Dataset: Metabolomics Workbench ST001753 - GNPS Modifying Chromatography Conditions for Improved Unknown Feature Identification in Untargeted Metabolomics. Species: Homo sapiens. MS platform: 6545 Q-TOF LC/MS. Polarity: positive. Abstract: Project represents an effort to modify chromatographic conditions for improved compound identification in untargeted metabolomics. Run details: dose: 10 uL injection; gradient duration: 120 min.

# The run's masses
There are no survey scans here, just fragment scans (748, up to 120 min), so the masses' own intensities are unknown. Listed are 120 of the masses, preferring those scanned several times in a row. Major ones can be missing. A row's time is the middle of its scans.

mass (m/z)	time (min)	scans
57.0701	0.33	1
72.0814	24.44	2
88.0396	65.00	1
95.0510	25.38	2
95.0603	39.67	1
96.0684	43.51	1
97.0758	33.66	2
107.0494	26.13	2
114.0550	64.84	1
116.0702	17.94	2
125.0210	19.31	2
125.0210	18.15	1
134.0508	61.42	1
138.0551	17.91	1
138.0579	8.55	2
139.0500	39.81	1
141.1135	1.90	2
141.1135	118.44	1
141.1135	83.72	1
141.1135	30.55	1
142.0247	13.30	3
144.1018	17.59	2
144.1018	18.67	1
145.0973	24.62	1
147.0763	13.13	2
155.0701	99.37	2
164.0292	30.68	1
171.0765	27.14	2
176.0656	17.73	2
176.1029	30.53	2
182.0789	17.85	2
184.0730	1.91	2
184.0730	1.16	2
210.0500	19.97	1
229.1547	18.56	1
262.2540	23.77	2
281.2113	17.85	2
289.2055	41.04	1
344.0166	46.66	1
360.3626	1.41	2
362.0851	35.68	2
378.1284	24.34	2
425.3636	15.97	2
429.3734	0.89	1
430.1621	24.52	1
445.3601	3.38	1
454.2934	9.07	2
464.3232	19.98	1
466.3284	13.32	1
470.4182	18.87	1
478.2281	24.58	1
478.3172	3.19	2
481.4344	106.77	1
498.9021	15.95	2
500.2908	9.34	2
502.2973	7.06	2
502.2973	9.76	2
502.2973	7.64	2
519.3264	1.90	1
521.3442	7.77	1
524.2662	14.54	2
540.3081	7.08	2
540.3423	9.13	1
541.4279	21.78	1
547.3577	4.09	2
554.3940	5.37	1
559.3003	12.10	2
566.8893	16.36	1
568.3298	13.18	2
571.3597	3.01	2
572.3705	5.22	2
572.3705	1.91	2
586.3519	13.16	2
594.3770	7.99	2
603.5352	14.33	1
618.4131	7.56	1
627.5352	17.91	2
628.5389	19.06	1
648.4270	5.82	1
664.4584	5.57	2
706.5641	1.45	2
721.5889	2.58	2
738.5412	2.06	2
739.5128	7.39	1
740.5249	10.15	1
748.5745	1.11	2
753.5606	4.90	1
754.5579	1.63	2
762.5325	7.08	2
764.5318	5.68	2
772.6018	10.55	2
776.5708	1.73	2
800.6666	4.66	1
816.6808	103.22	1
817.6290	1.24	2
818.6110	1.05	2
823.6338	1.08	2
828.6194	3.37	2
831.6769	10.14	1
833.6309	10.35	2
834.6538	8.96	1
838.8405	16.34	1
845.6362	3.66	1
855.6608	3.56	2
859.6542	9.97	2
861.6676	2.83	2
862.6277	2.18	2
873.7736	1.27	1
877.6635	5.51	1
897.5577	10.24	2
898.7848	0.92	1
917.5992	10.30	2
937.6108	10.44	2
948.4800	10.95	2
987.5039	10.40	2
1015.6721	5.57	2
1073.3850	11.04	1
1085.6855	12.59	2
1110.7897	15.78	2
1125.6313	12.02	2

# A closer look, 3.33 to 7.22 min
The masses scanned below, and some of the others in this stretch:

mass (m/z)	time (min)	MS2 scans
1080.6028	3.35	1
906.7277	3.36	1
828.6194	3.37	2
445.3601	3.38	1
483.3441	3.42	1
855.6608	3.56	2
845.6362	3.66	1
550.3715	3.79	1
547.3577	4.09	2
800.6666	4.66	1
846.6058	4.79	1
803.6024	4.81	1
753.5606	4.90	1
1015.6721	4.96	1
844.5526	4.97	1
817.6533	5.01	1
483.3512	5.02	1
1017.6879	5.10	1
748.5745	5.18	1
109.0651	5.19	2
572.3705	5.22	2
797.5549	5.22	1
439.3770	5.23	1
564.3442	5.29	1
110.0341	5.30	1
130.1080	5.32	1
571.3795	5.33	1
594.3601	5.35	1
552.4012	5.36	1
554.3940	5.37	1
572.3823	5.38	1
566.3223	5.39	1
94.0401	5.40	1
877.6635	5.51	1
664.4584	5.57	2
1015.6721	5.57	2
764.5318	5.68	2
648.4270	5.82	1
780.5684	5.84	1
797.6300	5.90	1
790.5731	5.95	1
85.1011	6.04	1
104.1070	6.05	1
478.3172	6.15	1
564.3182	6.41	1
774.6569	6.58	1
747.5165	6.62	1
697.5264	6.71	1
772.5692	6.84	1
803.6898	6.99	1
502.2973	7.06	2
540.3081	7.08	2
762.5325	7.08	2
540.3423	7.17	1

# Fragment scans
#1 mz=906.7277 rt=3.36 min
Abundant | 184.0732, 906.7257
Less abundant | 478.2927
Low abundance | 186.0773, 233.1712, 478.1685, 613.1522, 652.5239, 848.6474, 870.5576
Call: Tentative composition C54H101NO7P+. (p = 0.60).
Fragment ions:
m/z 906.7257 precursor
m/z 848.6474 C50H91NO7P+ loss of C4H10
m/z 184.0732 C5H15NO4P+

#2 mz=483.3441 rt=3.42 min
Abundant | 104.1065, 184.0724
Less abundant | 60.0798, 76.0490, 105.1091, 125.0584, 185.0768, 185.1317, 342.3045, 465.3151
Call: Fragments with one fitting formula: 104.1065 C5H14NO+, 60.0798 C3H10N+.

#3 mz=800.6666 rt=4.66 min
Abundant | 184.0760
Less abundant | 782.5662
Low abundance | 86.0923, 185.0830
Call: C45H91N3O6P+; most likely C45H87N2O6P as [M+NH4]+. No structure assigned. (p = 0.74).
Fragment ions:
m/z 184.0760 C12H10NO+

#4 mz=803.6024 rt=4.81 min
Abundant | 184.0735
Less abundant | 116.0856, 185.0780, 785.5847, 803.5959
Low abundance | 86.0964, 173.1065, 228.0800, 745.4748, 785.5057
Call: Tentatively the lipid PC 36:2;O (C44H84NO9P, [M+H]+). What was isolated is the M+1 isotope of that ion. (p = 0.51)

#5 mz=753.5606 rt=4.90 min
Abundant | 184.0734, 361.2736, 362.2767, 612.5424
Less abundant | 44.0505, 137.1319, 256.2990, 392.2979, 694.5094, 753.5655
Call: Precursor loses C2H8NO4P to 612.5424. Fragments with one fitting formula: 44.0505 C2H6N+.

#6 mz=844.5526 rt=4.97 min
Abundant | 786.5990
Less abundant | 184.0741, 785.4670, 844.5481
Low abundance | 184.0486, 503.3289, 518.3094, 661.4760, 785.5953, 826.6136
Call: Tentative composition C46H80NNaO9P+. Another ion of the same compound would help confirm this. Some main peaks are unassigned, so the spectrum may be mixed.

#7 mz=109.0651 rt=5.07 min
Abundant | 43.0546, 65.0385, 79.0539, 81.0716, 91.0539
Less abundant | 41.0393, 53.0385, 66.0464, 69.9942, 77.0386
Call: C7H9O+; most likely C7H8O as [M+H]+. No structure assigned. (p = 0.91).
Fragment ions:
m/z 91.0539 C7H7+ loss of H2O
m/z 81.0716 C6H9+ loss of CO
m/z 79.0539 C6H7+ loss of CH2O
m/z 77.0386 C6H5+ loss of CH4O
m/z 65.0385 C5H5+ loss of C2H4O
m/z 53.0385 C4H5+ loss of C3H4O
m/z 43.0546 C3H7+ loss of C4H2O
m/z 41.0393 C3H5+ loss of C4H4O

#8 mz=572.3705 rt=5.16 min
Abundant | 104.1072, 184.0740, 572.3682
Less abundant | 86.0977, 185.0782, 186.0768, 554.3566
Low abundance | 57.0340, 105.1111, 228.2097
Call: LPC 22:4, C30H54NO7P, [M+H]+; lysophosphatidylcholine by its class-specific fragments. Double-bond position and branching are not determined.
Fragment ions:
m/z 572.3682 precursor
m/z 554.3566 C30H53NO6P+ loss of H2O
m/z 186.0768 C8H12NO4+
m/z 104.1072 C5H14NO+
m/z 86.0977 C5H12N+
m/z 57.0340 C3H5O+

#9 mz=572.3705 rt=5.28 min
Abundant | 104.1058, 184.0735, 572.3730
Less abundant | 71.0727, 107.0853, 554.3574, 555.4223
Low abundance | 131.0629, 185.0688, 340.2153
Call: Lipid: LPC 22:4 (C30H54NO7P, [M+H]+).
Fragment ions:
m/z 572.3730 precursor
m/z 554.3574 C30H53NO6P+ loss of H2O
m/z 184.0735 C5H15NO4P+
m/z 107.0853 C8H11+
m/z 104.1058 C5H14NO+

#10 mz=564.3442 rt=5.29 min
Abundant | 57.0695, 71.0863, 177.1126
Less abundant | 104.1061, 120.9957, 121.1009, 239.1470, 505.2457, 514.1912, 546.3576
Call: Fragments with one fitting formula: 104.1061 C5H14NO+, 71.0863 C5H11+, 57.0695 C4H9+.

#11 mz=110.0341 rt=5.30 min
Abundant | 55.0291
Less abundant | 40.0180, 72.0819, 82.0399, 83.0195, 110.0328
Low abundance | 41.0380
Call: C4H4N3O+; most likely C4H3N3O as [M+H]+. No structure assigned. (p = 0.93).
Ranked candidates for C4H3N3O [M+H]+:
0.08 N=C1N=CC=NC1=O (in silico)
0.04 N=C1C=NC=NC1=O (in silico)
0.03 4-hydroxy-1H-imidazole-5-carbonitrile, N#Cc1[nH]cnc1O
0.03 Imidazooxazole, C1=NC2=NCOC2=N1
0.82 none of these
Fragment ions:
m/z 82.0399 C3H4N3+ loss of CO
m/z 55.0291 C2H3N2+ loss of C2HNO
m/z 40.0180 C2H2N+ loss of C2H2N2O

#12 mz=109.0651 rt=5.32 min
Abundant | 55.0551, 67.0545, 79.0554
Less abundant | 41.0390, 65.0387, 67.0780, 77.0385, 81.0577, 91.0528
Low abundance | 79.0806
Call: C7H9O+; most likely C7H8O as [M+H]+. No structure assigned. (p = 0.96).
Ranked candidates for C7H8O [M+H]+:
0.09 hepta-2,4-dien-6-yn-1-ol, C#CC=CC=CCO
0.08 Benzyl alcohol, OCc1ccccc1
0.83 none of these
Fragment ions:
m/z 91.0528 C7H7+ loss of H2O
m/z 79.0554 C6H7+ loss of CH2O
m/z 77.0385 C6H5+ loss of CH4O
m/z 67.0545 C5H7+ loss of C2H2O
m/z 65.0387 C5H5+ loss of C2H4O
m/z 55.0551 C4H7+ loss of C3H2O
m/z 41.0390 C3H5+ loss of C4H4O

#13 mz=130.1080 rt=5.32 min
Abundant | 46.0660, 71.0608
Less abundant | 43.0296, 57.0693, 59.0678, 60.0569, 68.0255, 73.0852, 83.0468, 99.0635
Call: C4H12N5+; most likely C4H11N5 as [M+H]+. No structure assigned. (p = 0.99). Class: Organonitrogen compounds.
Fragment ions:
m/z 71.0608 C3H7N2+ loss of CH5N3
m/z 46.0660 C2H8N+ loss of C2H4N4

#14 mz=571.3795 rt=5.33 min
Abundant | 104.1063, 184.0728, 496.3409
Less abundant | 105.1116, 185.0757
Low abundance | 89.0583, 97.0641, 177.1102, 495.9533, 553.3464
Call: Fragments with one fitting formula: 104.1063 C5H14NO+, 89.0583 C4H9O2+.

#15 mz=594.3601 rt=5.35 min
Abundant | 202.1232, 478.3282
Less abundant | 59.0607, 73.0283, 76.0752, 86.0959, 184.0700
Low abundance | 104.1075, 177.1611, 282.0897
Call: Fragments with one fitting formula: 104.1075 C5H14NO+, 86.0959 C5H12N+, 76.0752 C3H10NO+, 73.0283 C3H5O2+, 59.0607 C2H7N2+.

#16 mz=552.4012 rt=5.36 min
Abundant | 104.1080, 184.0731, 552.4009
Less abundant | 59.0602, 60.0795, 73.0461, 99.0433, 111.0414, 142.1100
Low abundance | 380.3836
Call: LPC 20:0, C28H58NO7P, [M+H]+; lysophosphatidylcholine by its class-specific fragments. The spectrum gives chain length, not branching or attachment site.
Fragment ions:
m/z 552.4009 precursor
m/z 184.0731 C5H15NO4P+
m/z 104.1080 C5H14NO+
m/z 99.0433 C5H7O2+
m/z 60.0795 C3H10N+

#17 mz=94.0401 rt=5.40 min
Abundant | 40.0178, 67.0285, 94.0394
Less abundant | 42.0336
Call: C4H4N3+; most likely C4H3N3 as [M+H]+. No structure assigned. (p = 0.94).
Fragment ions:
m/z 94.0394 precursor
m/z 67.0285 C3H3N2+ loss of HCN
m/z 40.0178 C2H2N+ loss of C2H2N2

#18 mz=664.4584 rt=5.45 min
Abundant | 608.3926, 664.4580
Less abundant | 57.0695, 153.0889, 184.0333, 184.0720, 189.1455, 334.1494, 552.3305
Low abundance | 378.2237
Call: Precursor loses C4H8 to 608.3926. Fragments with one fitting formula: 57.0695 C4H9+.

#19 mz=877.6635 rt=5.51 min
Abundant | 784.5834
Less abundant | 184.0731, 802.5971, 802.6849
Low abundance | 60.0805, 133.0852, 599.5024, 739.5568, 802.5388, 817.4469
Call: Tentatively the lipid PS 41:1 (C47H90NO10P, [M+NH4]+). (p = 0.58).
Fragment ions:
m/z 802.5971 C44H85NO9P+ loss of C3H9NO
m/z 784.5834 C44H83NO8P+
m/z 184.0731 C5H15NO4P+
m/z 60.0805 C3H10N+

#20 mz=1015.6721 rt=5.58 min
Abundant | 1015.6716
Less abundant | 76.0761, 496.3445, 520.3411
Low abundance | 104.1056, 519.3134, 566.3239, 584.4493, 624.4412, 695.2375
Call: Fragments with one fitting formula: 104.1056 C5H14NO+, 76.0761 C3H10NO+.

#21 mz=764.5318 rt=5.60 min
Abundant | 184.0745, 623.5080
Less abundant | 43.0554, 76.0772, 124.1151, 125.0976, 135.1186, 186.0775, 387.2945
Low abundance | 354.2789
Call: Precursor loses C2H8NO4P to 623.5080. Fragments with one fitting formula: 135.1186 C10H15+, 125.0976 C8H13O+, 76.0772 C3H10NO+, 43.0554 C3H7+.

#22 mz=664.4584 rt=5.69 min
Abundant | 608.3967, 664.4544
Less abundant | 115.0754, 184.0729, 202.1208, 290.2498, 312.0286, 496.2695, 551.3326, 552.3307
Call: Tentative formulas, best first: C41H62NO6+, score 0.20. Precursor loses C4H8 to 608.3967.

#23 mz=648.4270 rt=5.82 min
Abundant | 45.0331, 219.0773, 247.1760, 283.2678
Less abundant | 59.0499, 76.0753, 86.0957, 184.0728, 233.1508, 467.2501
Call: Fragments with one fitting formula: 86.0957 C5H12N+, 76.0753 C3H10NO+, 59.0499 C3H7O+, 45.0331 C2H5O+.

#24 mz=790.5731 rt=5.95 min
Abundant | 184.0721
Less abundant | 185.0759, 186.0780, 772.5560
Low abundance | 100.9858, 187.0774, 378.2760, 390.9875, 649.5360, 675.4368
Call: ether phosphatidylcholine; PC O-38:7; C46H80NO7P; [M+H]+.
Fragment ions:
m/z 184.0721 C5H15NO4P+

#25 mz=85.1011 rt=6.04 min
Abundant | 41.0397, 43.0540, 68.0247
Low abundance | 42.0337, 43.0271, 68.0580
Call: The ion is C6H13+. (p = 0.98).
Fragment ions:
m/z 43.0540 C3H7+ loss of C3H6
m/z 41.0397 C3H5+ loss of C3H8

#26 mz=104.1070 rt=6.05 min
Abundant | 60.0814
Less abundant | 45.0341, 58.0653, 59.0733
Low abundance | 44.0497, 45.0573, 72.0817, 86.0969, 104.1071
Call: [M]+, C5H14NO, C[N+](C)(C)CCO, Choline [level 2] No standard was run, so an isomer is possible.
Fragment ions:
m/z 104.1071 precursor
m/z 60.0814 C3H10N+ protonated trimethylamine
m/z 58.0653 C3H8N+ dimethyliminium
m/z 45.0341 C2H5O+ loss of C3H9N
m/z 44.0497 C2H6N+ loss of C3H8O

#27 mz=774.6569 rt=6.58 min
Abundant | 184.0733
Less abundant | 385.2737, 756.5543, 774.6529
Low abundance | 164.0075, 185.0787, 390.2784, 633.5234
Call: Tentatively the lipid SM 39:1;O2 (C44H89N2O6P, [M+H]+). What was isolated is the M+1 isotope of that ion. (p = 0.66)

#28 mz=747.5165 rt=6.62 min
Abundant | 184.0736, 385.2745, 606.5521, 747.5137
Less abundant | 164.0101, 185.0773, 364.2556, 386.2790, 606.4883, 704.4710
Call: Unassigned.

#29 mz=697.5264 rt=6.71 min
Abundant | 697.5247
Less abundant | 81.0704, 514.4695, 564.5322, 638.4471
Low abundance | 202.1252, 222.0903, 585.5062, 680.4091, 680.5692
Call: Fragments with one fitting formula: 81.0704 C6H9+.

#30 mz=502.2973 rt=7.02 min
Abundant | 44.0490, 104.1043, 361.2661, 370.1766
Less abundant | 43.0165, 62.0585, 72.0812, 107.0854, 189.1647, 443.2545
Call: Fragments with one fitting formula: 72.0812 C4H10N+, 62.0585 C2H8NO+, 44.0490 C2H6N+, 43.0165 C2H3O+.

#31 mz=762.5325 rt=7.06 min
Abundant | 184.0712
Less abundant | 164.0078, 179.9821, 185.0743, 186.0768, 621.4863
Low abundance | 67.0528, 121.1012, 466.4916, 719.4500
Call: Tentative composition C40H77NO10P+.

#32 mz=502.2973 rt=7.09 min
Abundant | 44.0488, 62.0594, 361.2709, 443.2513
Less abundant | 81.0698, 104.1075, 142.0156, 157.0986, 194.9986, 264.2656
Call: Fragments with one fitting formula: 104.1075 C5H14NO+, 62.0594 C2H8NO+, 44.0488 C2H6N+.

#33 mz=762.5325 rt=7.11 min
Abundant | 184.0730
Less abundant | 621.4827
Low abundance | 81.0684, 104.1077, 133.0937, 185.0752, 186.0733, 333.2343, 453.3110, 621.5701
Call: Probably PS 34:1, C40H76NO10P, as [M+H]+. (p = 0.82).
Fragment ions:
m/z 621.4827 C34H70O7P+
m/z 184.0730 C5H15NO4P+
m/z 104.1077 C5H14NO+
m/z 81.0684 C6H9+

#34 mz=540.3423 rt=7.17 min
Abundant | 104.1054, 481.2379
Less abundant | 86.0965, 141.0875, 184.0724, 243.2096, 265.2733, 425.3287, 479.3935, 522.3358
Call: Precursor loses H2O to 522.3358. Fragments with one fitting formula: 86.0965 C5H12N+.

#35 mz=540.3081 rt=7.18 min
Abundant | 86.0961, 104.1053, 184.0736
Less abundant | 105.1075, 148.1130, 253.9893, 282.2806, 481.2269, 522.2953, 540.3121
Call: Tentative composition C28H47NO7P+. (p = 0.65).
Fragment ions:
m/z 540.3121 precursor
m/z 522.2953 C28H45NO6P+ loss of H2O
m/z 282.2806 C18H36NO+
m/z 184.0736 C5H15NO4P+
m/z 148.1130 C10H14N+
m/z 86.0961 C5H12N+

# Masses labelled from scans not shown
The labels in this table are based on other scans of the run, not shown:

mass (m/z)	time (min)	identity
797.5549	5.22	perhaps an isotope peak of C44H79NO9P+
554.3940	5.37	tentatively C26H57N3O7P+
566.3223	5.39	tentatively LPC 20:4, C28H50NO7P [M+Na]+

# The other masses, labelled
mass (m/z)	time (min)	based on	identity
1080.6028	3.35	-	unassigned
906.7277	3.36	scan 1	tentatively C54H101NO7P+
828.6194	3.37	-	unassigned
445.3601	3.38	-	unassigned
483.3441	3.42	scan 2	unassigned
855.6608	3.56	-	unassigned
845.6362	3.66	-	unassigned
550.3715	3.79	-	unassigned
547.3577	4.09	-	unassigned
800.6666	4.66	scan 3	probably C45H87N2O6P [M+NH4]+
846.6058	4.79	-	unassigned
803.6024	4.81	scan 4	perhaps an isotope peak of C44H85NO9P+
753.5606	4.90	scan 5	unassigned
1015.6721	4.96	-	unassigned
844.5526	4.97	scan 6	tentatively C46H80NNaO9P+ (the spectrum may be mixed)
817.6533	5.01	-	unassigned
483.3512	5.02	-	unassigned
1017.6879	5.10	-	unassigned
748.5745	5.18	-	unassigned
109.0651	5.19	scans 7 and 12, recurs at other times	probably C7H8O [M+H]+ (perhaps background, or a peak's tail)
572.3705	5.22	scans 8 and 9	LPC 22:4, C30H54NO7P [M+H]+
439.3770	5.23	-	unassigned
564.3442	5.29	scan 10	unassigned
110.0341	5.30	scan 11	probably C4H3N3O [M+H]+
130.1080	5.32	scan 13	probably C4H11N5 [M+H]+
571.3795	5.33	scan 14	unassigned
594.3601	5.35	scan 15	unassigned
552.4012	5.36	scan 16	LPC 20:0, C28H58NO7P [M+H]+
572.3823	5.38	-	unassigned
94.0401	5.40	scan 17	probably C4H3N3 [M+H]+
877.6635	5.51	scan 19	tentatively PS 41:1, C47H90NO10P [M+NH4]+
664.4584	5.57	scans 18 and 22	unassigned
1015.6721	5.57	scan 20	unassigned
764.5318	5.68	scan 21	unassigned
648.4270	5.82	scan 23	unassigned
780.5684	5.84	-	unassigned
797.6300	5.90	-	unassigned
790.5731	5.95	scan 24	PC O-38:7, C46H80NO7P [M+H]+
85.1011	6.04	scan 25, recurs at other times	C6H13+ (perhaps background, or a peak's tail)
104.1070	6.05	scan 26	putatively Choline, C5H14NO [M]+
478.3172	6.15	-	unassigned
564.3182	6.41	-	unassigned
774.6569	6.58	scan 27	perhaps an isotope peak of C44H90N2O6P+
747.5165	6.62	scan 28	unassigned
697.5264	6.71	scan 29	unassigned
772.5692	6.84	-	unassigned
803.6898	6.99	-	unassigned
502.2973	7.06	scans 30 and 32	unassigned
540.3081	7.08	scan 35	tentatively C28H47NO7P+
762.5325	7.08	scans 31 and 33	likely PS 34:1, C40H76NO10P [M+H]+
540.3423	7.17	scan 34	unassigned